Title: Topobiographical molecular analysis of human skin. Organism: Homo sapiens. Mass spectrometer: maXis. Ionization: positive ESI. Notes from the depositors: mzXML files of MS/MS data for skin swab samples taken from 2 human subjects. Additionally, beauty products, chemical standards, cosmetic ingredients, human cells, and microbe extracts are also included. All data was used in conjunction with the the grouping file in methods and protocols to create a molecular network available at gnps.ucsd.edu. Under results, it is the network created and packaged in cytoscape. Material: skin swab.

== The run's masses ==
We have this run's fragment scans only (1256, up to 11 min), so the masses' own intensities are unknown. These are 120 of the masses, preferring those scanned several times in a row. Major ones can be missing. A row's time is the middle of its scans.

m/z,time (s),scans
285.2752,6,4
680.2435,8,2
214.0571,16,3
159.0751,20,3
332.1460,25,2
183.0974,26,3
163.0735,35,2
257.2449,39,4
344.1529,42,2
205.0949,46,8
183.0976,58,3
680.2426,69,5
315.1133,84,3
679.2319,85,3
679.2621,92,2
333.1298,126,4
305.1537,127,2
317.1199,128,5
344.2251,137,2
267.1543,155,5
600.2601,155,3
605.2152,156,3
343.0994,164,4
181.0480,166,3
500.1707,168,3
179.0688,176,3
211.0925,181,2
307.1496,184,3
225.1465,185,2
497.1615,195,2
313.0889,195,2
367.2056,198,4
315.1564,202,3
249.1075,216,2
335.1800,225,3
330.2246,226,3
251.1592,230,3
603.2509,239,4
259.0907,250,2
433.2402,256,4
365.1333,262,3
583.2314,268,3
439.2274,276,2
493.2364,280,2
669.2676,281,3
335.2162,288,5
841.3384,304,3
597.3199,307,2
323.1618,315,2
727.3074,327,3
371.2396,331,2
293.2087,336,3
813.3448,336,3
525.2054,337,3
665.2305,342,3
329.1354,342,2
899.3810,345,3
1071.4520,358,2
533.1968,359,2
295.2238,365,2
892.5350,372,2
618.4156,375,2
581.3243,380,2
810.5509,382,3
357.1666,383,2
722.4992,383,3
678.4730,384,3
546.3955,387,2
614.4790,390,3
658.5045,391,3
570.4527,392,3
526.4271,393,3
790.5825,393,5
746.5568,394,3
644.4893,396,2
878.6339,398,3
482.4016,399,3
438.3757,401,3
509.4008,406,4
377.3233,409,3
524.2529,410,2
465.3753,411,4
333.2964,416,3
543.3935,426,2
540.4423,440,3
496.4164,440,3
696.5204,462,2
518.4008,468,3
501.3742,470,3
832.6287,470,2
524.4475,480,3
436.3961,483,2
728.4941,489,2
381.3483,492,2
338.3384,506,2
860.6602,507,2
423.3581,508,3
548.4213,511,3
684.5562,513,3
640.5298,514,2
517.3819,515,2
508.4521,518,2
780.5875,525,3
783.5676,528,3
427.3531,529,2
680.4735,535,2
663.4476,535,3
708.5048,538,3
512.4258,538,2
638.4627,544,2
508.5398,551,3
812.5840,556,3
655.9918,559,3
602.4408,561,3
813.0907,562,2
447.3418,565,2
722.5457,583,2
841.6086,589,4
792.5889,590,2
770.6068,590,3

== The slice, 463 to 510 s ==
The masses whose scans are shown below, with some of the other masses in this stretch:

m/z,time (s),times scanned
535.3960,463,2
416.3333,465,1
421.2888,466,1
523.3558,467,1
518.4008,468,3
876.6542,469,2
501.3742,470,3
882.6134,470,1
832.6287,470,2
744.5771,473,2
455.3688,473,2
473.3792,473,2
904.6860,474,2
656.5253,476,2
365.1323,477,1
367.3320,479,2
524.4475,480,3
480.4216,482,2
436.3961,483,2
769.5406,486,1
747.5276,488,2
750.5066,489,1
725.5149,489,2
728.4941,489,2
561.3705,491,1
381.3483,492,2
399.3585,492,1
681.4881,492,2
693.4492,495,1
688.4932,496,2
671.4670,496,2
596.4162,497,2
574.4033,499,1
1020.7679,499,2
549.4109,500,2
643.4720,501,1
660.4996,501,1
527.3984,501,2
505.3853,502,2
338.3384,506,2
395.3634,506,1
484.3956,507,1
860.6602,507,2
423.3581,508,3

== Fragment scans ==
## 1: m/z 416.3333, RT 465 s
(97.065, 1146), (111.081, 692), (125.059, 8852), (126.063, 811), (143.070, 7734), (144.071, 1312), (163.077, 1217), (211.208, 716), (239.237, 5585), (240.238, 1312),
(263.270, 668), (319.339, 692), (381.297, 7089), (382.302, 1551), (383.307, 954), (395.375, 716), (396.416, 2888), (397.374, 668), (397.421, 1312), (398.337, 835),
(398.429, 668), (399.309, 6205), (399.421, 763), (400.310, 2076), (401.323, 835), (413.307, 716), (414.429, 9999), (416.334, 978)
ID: Tentative composition C23H46NO5+. A better scan would help confirm this.
Annotated peaks:
  416.334 = C23H46NO5+ (precursor)
  399.309 = C23H43O5+
  381.297 = C23H41O4+
  263.270 = C19H35+
  239.237 = C16H31O+
  143.070 = C7H11O3+
  125.059 = C7H9O2+
  111.081 = C7H11O+
  97.065 = C6H9O+

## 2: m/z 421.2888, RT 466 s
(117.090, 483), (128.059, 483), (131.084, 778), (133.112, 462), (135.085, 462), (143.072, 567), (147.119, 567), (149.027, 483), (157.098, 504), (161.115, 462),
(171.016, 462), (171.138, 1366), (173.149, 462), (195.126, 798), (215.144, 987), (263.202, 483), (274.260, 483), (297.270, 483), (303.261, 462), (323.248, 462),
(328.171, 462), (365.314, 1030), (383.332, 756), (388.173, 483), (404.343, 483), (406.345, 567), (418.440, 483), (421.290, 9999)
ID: Tentative composition C23H42NaO5+. This ion alone may not settle the call.

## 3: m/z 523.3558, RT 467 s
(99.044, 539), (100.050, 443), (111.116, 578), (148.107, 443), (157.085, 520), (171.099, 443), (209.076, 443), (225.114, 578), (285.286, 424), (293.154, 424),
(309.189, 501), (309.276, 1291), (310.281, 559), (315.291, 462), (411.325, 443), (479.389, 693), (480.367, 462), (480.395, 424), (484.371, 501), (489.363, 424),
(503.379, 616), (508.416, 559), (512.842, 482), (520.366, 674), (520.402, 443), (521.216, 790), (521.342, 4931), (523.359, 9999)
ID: Composition C28H52NaO7+; not identified further. This ion alone may not settle the call.

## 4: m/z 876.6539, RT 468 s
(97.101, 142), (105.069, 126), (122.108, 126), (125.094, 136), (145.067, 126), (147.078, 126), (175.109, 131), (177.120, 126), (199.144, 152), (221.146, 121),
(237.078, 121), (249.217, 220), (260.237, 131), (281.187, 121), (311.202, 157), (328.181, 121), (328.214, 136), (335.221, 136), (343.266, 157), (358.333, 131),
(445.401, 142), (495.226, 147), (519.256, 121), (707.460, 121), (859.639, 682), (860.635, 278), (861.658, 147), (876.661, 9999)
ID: Tentative composition C44H94NO15+. A better scan would help confirm this.
Annotated peaks:
  876.661 = C44H94NO15+ (precursor)
  860.635 = C43H90NO15+
  859.639 = C44H91O15+
  495.226 = C18H39O15+
  445.401 = C30H53O2+
  358.333 = C21H44NO3+
  335.221 = C20H31O4+
  281.187 = C20H25O+
  260.237 = C18H30N+
  249.217 = C17H29O+
  175.109 = C12H15O+
  147.078 = C10H11O+
  125.094 = C8H13O+
  105.069 = C8H9+
  97.101 = C7H13+

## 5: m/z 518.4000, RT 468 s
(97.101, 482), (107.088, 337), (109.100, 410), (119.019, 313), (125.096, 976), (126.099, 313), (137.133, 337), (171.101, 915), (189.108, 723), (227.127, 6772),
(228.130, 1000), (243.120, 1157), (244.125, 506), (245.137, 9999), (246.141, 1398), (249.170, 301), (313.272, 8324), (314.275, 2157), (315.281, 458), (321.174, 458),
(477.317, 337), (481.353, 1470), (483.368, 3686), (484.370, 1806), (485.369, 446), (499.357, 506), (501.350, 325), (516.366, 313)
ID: Tentative composition C28H56NO7+.
Annotated peaks:
  483.368 = C28H51O6+
  313.272 = C19H37O3+
  245.137 = C12H21O5+
  243.120 = C12H19O5+
  227.127 = C12H19O4+
  171.101 = C9H15O3+
  125.096 = C8H13O+
  109.100 = C8H13+
  97.101 = C7H13+

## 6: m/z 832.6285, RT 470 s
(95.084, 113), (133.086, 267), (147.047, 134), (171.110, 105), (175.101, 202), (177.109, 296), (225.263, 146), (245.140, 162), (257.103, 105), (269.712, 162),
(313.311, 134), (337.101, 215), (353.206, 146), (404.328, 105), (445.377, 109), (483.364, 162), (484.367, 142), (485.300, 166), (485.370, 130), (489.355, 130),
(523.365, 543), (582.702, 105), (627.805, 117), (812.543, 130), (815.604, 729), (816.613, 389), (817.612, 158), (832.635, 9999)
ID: Composition C42H90NO14+; not identified further. A better scan would help confirm this.

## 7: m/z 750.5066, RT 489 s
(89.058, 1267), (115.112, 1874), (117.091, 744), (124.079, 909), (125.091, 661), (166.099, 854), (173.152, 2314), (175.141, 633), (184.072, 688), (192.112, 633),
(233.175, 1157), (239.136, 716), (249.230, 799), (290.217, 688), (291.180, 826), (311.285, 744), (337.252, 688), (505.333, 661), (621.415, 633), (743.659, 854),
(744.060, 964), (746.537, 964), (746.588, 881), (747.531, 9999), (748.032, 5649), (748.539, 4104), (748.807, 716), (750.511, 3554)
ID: Tentative composition C42H73NO8P+.

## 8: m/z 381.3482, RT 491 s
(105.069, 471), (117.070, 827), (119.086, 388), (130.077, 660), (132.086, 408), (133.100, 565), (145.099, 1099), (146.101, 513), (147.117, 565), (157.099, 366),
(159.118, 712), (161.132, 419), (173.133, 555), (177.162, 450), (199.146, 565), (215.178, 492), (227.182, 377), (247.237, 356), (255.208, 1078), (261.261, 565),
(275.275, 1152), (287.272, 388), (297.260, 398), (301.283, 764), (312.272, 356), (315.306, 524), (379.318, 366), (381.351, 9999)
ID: Tentative composition C28H45+. A better scan would help confirm this.
Annotated peaks:
  381.351 = C28H45+ (precursor)
  315.306 = C23H39+
  287.272 = C21H35+
  275.275 = C20H35+
  255.208 = C19H27+
  215.178 = C16H23+
  199.146 = C15H19+
  177.162 = C13H21+
  173.133 = C13H17+
  161.132 = C12H17+
  157.099 = C12H13+
  147.117 = C11H15+
  145.099 = C11H13+
  133.100 = C10H13+
  119.086 = C9H11+
  117.070 = C9H9+
  105.069 = C8H9+
Candidates for C28H44 [M+H]+, with the chance of each:
  C=C(CCC(C)C1CCC2C3CC=C4C=CCCC4(C)C3CCC12C)C(C)C 0.10
  CC(C)C(C)CCC(C)C1CCC2C3C=CC4=CC=CCC4(C)C3CCC12C 0.04
  CC(C)CCCC(C)C1CCC2C3=CC=C4C=CCCC4(C)C3(C)CCC21C 0.03
  other 0.83

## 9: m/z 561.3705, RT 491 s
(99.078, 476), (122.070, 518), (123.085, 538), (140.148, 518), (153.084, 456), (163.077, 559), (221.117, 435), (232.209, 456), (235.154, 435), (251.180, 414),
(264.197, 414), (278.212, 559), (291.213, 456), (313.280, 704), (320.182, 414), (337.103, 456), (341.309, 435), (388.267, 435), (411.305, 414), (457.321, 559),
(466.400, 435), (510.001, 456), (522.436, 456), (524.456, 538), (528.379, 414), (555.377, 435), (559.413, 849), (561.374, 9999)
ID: Tentative composition C31H54NaO7+. This ion alone may not settle the call.

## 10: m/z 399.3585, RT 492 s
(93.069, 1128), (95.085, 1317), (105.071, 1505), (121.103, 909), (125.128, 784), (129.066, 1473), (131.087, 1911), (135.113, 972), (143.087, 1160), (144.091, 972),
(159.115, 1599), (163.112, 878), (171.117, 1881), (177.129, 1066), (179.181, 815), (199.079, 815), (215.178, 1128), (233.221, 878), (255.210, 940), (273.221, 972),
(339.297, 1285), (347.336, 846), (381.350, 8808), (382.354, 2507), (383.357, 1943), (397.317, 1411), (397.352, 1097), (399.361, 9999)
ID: Tentative composition C28H47O+.
Annotated peaks:
  399.361 = C28H47O+ (precursor)
  381.350 = C28H45+
  273.221 = C19H29O+
  255.210 = C19H27+
  215.178 = C16H23+
  171.117 = C13H15+
  163.112 = C11H15O+
  159.115 = C12H15+
  95.085 = C7H11+
  93.069 = C7H9+

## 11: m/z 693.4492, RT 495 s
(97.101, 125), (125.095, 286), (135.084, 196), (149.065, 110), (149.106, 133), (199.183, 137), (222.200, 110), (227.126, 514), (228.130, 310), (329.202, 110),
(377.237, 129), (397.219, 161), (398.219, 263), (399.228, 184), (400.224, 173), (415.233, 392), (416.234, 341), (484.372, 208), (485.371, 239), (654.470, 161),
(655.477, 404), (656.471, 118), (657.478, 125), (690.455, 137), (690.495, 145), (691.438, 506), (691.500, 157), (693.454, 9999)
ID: Composition C37H66NaO10+; not identified further. This ion alone may not settle the call.

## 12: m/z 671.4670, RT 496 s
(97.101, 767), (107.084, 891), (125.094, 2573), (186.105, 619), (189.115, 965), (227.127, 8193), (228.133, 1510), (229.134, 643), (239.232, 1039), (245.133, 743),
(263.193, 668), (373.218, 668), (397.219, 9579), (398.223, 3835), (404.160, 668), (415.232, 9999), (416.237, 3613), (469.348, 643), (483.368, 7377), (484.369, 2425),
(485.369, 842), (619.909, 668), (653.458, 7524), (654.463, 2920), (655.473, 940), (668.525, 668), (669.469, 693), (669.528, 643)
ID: Tentative composition C37H67O10+.
Annotated peaks:
  653.458 = C37H65O9+
  483.368 = C28H51O6+
  469.348 = C27H49O6+
  415.232 = C21H35O8+
  397.219 = C21H33O7+
  373.218 = C19H33O7+
  245.133 = C19H17+
  227.127 = C12H19O4+
  125.094 = C8H13O+
  107.084 = C8H11+
  97.101 = C7H13+

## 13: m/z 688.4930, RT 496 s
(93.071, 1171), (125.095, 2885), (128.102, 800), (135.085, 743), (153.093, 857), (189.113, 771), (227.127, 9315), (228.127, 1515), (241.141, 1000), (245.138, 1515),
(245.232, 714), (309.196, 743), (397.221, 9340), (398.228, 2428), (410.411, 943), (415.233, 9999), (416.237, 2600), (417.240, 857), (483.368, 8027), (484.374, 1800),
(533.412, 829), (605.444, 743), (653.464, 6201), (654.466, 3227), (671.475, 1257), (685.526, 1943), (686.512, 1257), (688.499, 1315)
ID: Tentative composition C37H70NO10+.
Annotated peaks:
  688.499 = C37H70NO10+ (precursor)
  671.475 = C37H67O10+
  653.464 = C37H65O9+
  605.444 = C36H61O7+
  483.368 = C28H51O6+
  415.233 = C21H35O8+
  245.138 = C12H21O5+
  241.141 = C13H21O4+
  227.127 = C12H19O4+
  189.113 = C9H17O4+
  125.095 = C8H13O+
  93.071 = C7H9+

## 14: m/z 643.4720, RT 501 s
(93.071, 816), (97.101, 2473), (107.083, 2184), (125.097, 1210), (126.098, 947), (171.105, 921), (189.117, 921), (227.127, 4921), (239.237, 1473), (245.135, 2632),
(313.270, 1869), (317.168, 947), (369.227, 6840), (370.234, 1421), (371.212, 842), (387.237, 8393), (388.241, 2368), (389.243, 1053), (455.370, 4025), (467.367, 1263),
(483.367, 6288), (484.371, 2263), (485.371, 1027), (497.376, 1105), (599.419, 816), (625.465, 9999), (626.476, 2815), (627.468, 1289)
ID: Tentative composition C36H67O9+.
Annotated peaks:
  625.465 = C36H65O8+
  497.376 = C29H53O6+
  483.367 = C28H51O6+
  467.367 = C28H51O5+
  455.370 = C27H51O5+
  387.237 = C20H35O7+
  369.227 = C20H33O6+
  313.270 = C19H37O3+
  245.135 = C12H21O5+
  239.237 = C16H31O+
  227.127 = C12H19O4+
  107.083 = C8H11+
  97.101 = C7H13+
  93.071 = C7H9+

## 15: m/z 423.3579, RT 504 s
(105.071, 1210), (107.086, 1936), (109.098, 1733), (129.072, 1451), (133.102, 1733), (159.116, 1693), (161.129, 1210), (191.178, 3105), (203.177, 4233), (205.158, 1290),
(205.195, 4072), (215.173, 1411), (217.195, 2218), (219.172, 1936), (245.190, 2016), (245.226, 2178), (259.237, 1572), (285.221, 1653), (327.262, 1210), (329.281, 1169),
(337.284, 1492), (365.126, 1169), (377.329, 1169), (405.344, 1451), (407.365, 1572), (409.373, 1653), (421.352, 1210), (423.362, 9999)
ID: Tentative composition C30H47O+. A better scan would help confirm this.
Annotated peaks:
  423.362 = C30H47O+ (precursor)
  337.284 = C25H37+
  329.281 = C23H37O+
  285.221 = C20H29O+
  245.226 = C18H29+
  245.190 = C17H25O+
  219.172 = C15H23O+
  217.195 = C16H25+
  205.195 = C15H25+
  205.158 = C14H21O+
  203.177 = C15H23+
  191.178 = C14H23+
  159.116 = C12H15+
  133.102 = C10H13+
  107.086 = C8H11+
  105.071 = C8H9+

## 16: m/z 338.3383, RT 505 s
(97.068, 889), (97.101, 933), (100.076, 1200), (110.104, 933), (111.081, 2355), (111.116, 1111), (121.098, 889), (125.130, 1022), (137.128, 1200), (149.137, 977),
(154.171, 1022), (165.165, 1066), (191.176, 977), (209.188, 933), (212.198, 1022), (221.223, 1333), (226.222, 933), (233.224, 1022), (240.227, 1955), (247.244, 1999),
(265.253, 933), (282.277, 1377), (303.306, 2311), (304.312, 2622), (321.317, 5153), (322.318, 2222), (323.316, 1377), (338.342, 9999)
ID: Tentative composition C22H44NO+.

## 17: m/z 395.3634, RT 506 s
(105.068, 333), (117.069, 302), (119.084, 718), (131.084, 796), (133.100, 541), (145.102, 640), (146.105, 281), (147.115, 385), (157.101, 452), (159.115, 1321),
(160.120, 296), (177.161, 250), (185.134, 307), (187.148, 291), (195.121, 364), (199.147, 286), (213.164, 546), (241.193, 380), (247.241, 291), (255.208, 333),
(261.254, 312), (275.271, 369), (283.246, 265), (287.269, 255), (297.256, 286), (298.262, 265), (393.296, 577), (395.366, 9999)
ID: Tentative composition C29H47+. A better scan would help confirm this.
Annotated peaks:
  395.366 = C29H47+ (precursor)
  297.256 = C22H33+
  287.269 = C21H35+
  275.271 = C20H35+
  261.254 = C19H33+
  255.208 = C19H27+
  247.241 = C18H31+
  241.193 = C18H25+
  213.164 = C16H21+
  199.147 = C15H19+
  187.148 = C14H19+
  177.161 = C13H21+
  159.115 = C12H15+
  157.101 = C12H13+
  147.115 = C11H15+
  145.102 = C11H13+
  133.100 = C10H13+
  131.084 = C10H11+
  119.084 = C9H11+
  117.069 = C9H9+
  105.068 = C8H9+

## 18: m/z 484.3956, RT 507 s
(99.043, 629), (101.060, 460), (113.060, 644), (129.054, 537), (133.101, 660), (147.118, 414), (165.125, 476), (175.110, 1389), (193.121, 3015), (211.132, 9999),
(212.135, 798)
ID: C28H54NO5+; most likely C28H50O5 as [M+NH4]+. No structure assigned.
Annotated peaks:
  211.132 = C12H19O3+
  193.121 = C12H17O2+
  175.110 = C12H15O+
  165.125 = C11H17O+
  147.118 = C11H15+
  133.101 = C10H13+
  129.054 = C6H9O3+
  113.060 = C6H9O2+
  101.060 = C5H9O2+
  99.043 = C5H7O2+

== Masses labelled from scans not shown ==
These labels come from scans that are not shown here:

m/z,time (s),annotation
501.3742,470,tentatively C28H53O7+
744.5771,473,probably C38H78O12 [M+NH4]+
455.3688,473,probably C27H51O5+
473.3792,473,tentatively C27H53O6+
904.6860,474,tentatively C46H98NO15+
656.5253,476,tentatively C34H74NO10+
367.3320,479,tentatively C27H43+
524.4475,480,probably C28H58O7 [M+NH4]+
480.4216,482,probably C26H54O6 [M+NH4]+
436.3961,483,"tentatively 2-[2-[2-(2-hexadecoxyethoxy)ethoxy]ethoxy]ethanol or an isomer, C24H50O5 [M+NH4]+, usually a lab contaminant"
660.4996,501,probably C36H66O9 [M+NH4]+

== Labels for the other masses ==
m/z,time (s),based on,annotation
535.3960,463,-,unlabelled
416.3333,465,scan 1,tentatively C23H46NO5+
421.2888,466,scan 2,tentatively C23H42NaO5+
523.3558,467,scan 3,probably C28H52NaO7+
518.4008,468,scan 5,tentatively C28H56NO7+
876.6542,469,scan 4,tentatively C44H94NO15+
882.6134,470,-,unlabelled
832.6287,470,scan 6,probably C42H90NO14+
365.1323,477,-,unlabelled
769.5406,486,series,"probably a PEG-type polymer or detergent, in a series with steps of C2H4O"
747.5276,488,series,"probably a PEG-type polymer or detergent, in a series with steps of C2H4O"
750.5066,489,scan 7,tentatively C42H73NO8P+
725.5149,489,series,"probably a PEG-type polymer or detergent, in a series with steps of C2H4O"
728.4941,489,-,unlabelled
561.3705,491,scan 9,tentatively C31H54NaO7+
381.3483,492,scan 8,tentatively C28H45+
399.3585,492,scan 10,tentatively C28H47O+
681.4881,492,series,"probably a PEG-type polymer or detergent, in a series with steps of C2H4O"
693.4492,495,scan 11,probably C37H66NaO10+
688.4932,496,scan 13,tentatively C37H70NO10+
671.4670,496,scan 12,tentatively C37H67O10+
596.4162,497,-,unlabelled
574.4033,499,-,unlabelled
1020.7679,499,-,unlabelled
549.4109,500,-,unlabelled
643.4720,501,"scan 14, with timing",probably [M+H]+ of the molecule that gives 660.4996 (C36H66O9)
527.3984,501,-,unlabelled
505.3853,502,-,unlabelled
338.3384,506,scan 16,tentatively C22H44NO+
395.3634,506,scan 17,tentatively C29H47+
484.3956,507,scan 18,probably C28H50O5 [M+NH4]+
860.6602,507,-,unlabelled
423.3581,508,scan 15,tentatively C30H47O+

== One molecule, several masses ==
- At 501 s, 2 masses probably come from one molecule, C36H66O9: 660.4996 [M+NH4]+ and 643.4720 [M+H]+.